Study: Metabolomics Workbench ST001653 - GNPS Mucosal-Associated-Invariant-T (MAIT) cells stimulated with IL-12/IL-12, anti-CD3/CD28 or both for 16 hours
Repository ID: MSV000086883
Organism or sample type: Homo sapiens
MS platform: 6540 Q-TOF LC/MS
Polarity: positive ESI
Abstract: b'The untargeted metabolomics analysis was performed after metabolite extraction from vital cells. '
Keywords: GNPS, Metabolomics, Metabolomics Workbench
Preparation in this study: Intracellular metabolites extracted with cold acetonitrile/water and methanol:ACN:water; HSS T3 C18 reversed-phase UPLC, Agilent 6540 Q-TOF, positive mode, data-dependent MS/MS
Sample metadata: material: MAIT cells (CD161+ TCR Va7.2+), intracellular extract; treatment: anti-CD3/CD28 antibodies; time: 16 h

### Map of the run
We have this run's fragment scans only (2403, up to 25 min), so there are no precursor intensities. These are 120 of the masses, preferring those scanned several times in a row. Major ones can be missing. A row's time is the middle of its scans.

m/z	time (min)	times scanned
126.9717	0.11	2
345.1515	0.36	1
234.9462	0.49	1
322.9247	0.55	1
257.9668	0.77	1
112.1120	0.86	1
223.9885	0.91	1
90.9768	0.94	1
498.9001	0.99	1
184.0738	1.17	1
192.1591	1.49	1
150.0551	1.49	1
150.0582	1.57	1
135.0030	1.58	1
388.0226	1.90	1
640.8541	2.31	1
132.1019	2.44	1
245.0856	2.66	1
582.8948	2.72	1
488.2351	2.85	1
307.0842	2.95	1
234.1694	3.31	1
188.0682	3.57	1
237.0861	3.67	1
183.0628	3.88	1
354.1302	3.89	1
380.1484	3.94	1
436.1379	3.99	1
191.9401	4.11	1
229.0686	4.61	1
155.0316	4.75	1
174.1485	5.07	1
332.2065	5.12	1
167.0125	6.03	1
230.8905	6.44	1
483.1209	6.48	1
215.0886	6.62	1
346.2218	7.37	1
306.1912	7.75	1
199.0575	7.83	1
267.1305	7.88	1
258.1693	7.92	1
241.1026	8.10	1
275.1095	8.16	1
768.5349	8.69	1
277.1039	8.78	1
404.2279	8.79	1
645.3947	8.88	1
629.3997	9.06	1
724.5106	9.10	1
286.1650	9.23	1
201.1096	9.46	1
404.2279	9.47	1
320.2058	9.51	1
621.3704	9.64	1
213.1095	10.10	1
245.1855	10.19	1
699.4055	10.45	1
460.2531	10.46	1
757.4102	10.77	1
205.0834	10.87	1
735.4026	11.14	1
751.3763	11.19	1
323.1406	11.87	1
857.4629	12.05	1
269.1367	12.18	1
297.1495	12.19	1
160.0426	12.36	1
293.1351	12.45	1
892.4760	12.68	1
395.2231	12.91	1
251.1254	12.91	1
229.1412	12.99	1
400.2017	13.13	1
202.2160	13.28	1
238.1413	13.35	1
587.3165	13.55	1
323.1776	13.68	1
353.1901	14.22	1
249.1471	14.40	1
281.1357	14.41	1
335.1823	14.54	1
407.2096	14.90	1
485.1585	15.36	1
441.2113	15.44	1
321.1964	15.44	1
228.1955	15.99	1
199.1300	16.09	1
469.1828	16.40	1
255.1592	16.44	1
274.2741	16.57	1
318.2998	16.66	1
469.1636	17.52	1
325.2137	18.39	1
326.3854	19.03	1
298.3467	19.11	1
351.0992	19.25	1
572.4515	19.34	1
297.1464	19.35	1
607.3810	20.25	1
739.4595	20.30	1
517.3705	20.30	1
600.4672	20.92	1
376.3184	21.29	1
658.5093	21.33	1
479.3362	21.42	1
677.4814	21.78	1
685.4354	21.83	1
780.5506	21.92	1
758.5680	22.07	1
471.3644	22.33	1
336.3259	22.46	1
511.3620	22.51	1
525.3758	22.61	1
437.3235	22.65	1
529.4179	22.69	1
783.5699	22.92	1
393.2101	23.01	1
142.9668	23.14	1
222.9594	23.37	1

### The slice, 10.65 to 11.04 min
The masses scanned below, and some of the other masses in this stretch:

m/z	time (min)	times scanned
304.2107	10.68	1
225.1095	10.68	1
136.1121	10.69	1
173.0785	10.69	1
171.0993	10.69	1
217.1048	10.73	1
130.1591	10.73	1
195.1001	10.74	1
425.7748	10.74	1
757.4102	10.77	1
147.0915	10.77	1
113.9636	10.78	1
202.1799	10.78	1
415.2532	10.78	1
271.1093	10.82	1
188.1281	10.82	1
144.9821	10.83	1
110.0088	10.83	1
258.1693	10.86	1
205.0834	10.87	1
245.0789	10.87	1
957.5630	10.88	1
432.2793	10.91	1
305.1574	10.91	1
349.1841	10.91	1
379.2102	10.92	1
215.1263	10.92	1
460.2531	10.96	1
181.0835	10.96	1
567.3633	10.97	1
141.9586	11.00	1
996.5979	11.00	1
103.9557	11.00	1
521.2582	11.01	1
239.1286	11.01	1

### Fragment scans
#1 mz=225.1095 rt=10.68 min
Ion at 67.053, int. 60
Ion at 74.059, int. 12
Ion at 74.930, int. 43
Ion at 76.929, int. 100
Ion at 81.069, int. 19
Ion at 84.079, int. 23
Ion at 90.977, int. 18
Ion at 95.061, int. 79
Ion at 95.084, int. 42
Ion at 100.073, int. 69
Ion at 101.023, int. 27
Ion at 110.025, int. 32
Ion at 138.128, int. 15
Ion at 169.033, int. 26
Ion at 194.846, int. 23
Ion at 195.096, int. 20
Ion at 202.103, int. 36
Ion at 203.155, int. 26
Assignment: Best ion formula, uncertain: C10H18NaO4+. This spectrum alone may not be enough to confirm it. Much of the strong signal is not assigned to this ion.

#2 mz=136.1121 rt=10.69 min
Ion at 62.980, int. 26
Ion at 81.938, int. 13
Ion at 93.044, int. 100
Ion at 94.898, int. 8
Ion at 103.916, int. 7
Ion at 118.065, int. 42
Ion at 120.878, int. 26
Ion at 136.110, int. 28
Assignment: Best ion formula, uncertain: C9H14N+. Much of the strong signal is not assigned to this ion.

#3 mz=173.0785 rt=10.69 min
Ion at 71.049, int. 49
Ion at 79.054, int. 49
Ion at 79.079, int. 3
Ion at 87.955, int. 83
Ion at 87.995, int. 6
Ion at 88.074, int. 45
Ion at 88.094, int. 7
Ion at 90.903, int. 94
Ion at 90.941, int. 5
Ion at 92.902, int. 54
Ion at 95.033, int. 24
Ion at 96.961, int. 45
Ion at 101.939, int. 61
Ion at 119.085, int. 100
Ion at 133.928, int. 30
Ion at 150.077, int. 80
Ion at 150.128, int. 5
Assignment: Precursor loses C6H6 to 95.033.

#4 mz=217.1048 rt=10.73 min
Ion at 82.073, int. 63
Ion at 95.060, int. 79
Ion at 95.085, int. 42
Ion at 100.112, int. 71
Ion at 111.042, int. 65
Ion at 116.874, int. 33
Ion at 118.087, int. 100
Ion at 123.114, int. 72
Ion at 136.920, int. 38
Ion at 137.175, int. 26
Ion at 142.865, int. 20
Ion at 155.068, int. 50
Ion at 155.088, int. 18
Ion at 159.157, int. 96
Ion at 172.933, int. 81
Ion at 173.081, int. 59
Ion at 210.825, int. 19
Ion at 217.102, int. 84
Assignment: Low-mass fragments fit 95.060 C5H7N2+.

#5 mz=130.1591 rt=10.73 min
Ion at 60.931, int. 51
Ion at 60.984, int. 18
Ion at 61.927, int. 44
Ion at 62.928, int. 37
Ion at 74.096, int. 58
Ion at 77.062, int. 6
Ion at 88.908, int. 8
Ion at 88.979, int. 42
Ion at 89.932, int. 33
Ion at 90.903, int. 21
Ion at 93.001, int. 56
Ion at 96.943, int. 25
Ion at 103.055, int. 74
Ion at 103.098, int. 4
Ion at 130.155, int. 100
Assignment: Precursor loses C4H8 to 74.096. Low-mass fragments fit 74.096 C4H12N+.

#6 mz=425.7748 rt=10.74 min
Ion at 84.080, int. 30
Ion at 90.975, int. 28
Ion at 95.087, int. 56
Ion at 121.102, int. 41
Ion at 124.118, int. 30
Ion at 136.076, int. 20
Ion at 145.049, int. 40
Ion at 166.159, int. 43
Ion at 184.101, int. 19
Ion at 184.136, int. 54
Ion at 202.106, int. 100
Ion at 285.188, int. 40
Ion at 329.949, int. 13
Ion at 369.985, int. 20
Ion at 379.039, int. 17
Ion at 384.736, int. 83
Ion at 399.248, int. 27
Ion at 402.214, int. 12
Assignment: Low-mass fragments fit 166.159 C11H20N+, 121.102 C9H13+, 84.080 C5H10N+.

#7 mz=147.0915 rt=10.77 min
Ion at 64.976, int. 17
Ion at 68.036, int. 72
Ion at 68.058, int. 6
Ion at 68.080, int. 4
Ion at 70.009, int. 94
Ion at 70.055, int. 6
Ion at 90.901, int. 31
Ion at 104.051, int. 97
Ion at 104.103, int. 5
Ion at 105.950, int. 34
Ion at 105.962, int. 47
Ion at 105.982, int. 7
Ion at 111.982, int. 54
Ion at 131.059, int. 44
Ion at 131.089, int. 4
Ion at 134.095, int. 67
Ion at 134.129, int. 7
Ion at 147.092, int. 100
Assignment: Best ion formula, uncertain: C9H11N2+. A better scan would help confirm this.

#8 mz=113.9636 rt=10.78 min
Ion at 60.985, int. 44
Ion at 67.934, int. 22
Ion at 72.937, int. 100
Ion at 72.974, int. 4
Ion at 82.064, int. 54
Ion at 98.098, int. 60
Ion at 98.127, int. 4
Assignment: Likely inorganic or metal-containing ion. A better scan would help confirm this.

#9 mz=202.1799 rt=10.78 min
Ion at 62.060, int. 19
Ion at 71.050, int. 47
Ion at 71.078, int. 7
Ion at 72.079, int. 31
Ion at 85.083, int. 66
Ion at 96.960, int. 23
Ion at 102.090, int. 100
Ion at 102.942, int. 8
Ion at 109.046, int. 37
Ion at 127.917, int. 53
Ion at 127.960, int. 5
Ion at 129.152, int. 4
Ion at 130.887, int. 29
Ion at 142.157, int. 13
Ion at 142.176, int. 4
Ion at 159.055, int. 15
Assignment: Best ion formula, uncertain: C11H24NO2+. Much of the strong signal is not assigned to this ion.

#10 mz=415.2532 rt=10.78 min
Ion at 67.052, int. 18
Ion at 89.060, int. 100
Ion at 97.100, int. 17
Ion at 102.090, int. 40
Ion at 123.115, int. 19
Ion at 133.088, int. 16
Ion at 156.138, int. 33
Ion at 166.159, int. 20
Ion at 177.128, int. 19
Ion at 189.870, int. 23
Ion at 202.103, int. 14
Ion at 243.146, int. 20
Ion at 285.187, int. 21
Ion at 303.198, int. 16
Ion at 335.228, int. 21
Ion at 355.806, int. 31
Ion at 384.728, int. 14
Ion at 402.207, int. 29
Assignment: Composition C18H39O10+; not identified further. A better scan would help confirm this. Much of the strong signal is not assigned to this ion.

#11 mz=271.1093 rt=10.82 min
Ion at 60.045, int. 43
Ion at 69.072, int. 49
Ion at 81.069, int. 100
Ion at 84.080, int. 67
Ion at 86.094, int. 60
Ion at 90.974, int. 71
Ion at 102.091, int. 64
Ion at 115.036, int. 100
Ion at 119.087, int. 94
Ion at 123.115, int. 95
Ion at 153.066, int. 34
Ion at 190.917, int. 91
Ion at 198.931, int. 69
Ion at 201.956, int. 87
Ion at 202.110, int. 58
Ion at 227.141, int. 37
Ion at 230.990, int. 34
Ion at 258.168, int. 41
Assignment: Low-mass fragments fit 84.080 C5H10N+, 81.069 C6H9+.

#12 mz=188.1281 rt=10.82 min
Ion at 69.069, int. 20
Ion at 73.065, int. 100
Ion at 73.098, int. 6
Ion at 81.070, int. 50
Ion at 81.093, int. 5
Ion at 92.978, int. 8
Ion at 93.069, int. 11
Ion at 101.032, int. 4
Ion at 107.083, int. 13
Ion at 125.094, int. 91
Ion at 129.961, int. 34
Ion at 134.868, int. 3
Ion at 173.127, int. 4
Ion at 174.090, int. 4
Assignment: Composition C9H18NO3+; not identified further.
Annotated peaks:
- 73.065 C4H9O+
- 81.070 C6H9+
- 93.069 C7H9+

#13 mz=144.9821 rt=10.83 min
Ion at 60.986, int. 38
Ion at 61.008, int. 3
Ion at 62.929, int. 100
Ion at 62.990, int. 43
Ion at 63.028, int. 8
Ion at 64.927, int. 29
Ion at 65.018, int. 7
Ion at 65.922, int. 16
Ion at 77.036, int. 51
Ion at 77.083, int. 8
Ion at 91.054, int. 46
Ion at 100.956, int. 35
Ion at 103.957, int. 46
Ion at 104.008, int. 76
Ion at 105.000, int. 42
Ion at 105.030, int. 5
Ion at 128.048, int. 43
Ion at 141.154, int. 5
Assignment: Likely inorganic or metal-containing ion. A better scan would help confirm this.

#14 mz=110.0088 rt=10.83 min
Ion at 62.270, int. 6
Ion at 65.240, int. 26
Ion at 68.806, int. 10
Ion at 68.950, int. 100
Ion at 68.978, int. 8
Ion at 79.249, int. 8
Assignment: Likely inorganic or metal-containing ion. A better scan would help confirm this.

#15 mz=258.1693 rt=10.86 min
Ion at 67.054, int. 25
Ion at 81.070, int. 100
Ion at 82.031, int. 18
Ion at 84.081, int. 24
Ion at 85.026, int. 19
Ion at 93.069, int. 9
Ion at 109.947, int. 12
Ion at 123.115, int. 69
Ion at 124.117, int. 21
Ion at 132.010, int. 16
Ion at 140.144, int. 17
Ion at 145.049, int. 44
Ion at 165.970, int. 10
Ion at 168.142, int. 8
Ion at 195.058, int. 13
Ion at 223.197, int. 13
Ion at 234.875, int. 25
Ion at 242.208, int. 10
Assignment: Best ion formula, uncertain: C13H24NO4+.

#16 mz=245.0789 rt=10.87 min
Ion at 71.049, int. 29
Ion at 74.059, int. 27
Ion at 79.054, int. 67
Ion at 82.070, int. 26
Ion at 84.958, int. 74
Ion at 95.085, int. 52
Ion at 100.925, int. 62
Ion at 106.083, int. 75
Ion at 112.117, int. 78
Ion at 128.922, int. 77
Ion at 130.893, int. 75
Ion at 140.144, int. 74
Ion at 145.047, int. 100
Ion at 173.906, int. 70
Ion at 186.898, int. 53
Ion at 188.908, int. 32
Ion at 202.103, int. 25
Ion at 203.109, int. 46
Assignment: Low-mass fragments fit 95.085 C7H11+, 79.054 C6H7+.

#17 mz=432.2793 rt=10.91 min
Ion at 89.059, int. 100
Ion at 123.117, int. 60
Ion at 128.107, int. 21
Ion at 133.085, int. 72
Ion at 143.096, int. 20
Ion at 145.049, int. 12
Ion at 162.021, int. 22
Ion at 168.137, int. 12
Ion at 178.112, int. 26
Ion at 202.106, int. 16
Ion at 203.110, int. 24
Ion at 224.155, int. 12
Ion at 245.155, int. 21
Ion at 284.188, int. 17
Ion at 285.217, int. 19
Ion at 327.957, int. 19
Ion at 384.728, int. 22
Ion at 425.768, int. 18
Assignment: Low-mass fragments fit 123.117 C9H15+, 89.059 C4H9O2+.

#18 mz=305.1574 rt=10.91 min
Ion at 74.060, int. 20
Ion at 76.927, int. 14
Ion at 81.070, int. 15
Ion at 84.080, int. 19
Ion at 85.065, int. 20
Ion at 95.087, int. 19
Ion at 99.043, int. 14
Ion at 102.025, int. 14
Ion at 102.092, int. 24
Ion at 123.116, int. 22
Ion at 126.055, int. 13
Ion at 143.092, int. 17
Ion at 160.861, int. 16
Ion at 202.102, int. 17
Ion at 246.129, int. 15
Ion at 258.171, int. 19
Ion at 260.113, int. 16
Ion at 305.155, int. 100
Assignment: Low-mass fragments fit 143.092 C5H11N4O+, 126.055 C6H8NO2+, 123.116 C9H15+, 102.092 C5H12NO+, 84.080 C5H10N+, 81.070 C6H9+, 74.060 C3H8NO+.

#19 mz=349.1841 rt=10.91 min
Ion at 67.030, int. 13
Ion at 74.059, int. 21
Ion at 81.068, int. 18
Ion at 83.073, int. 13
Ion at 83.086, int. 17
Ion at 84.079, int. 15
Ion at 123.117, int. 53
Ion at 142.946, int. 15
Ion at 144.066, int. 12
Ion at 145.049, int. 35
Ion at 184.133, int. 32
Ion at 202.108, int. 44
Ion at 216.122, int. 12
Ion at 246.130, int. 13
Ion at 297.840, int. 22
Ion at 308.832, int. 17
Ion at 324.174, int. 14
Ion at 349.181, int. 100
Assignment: Low-mass fragments fit 144.066 C6H10NO3+, 123.117 C9H15+, 83.086 C6H11+, 67.030 C3H3N2+.

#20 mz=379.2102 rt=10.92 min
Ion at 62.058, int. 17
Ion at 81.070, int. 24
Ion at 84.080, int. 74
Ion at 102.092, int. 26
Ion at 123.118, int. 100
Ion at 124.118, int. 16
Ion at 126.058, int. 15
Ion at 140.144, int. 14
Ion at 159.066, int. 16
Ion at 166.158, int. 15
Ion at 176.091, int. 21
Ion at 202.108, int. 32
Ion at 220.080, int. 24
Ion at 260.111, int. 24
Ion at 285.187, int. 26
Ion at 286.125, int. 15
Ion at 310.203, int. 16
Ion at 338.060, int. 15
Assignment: Low-mass fragments fit 123.118 C9H15+, 102.092 C5H12NO+, 84.080 C5H10N+, 81.070 C6H9+.

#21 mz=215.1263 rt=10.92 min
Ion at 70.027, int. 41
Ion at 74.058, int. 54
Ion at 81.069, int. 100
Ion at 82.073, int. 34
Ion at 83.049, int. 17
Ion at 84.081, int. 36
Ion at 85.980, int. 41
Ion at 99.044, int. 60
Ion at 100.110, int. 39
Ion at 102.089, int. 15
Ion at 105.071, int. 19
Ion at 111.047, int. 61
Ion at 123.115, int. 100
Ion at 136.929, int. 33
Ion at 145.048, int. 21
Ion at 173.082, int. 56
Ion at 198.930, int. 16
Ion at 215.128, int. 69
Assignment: Low-mass fragments fit 84.081 C5H10N+.

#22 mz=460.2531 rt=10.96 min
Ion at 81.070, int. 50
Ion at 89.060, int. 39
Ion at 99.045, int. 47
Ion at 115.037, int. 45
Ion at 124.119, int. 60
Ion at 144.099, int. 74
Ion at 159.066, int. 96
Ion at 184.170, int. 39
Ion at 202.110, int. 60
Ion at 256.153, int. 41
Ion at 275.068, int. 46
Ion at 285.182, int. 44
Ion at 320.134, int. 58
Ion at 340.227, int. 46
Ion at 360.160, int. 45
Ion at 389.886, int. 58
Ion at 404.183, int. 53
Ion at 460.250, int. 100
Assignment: Low-mass fragments fit 89.060 C4H9O2+, 81.070 C6H9+.

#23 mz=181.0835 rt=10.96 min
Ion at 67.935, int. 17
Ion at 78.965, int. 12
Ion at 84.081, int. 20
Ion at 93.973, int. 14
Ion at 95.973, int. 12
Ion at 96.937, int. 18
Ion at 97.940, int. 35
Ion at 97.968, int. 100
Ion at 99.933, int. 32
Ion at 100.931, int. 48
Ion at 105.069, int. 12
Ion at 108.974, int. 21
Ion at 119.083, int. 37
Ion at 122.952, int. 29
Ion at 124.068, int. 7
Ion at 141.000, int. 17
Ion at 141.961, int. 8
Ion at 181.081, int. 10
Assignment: Low-mass fragments fit 105.069 C8H9+.

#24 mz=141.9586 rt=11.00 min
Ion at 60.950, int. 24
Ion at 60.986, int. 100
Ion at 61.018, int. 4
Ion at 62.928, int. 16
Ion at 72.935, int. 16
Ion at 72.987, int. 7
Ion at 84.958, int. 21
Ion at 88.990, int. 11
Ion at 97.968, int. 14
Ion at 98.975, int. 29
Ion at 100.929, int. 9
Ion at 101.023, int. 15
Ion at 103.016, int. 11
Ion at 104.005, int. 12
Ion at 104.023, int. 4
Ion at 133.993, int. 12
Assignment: Likely inorganic or metal-containing ion.

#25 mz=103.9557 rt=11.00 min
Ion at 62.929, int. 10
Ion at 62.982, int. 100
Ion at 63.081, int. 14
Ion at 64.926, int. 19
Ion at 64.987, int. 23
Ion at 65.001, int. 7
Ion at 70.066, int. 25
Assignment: Likely inorganic or metal-containing ion.

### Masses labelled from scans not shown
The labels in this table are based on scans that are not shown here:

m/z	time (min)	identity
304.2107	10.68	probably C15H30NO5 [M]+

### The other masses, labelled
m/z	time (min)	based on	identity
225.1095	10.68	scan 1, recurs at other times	tentatively C10H18NaO4+ (the spectrum may be mixed) (perhaps background, or a peak's tail)
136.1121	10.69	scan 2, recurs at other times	tentatively C9H14N+ (the spectrum may be mixed) (perhaps background, or a peak's tail)
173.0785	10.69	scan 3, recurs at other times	unlabelled (perhaps background, or a peak's tail)
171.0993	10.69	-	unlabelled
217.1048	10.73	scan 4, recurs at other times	unlabelled (perhaps background, or a peak's tail)
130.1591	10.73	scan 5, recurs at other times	unlabelled (perhaps background, or a peak's tail)
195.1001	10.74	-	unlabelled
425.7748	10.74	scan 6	unlabelled
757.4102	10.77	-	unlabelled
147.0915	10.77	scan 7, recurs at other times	tentatively C9H11N2+ (perhaps background, or a peak's tail)
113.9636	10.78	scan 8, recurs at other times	probably an inorganic or metal-containing ion (perhaps background, or a peak's tail)
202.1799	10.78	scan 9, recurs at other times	tentatively C11H24NO2+ (the spectrum may be mixed) (perhaps background, or a peak's tail)
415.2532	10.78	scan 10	probably C18H39O10+ (the spectrum may be mixed)
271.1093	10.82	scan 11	unlabelled
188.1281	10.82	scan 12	C9H18NO3+
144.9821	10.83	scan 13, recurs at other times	probably an inorganic or metal-containing ion (perhaps background, or a peak's tail)
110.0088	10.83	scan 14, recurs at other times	probably an inorganic or metal-containing ion (perhaps background, or a peak's tail)
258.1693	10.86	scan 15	tentatively C13H24NO4+
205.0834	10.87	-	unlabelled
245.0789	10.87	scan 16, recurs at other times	unlabelled (perhaps background, or a peak's tail)
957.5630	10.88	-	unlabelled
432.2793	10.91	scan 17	unlabelled
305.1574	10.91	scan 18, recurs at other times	unlabelled (perhaps background, or a peak's tail)
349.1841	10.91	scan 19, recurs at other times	unlabelled (perhaps background, or a peak's tail)
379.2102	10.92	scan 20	unlabelled
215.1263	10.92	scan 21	unlabelled
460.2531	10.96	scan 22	unlabelled
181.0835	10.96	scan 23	unlabelled
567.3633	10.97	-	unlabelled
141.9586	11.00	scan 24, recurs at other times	probably an inorganic or metal-containing ion (perhaps background, or a peak's tail)
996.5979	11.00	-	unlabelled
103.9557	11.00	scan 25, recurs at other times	probably an inorganic or metal-containing ion (perhaps background, or a peak's tail)
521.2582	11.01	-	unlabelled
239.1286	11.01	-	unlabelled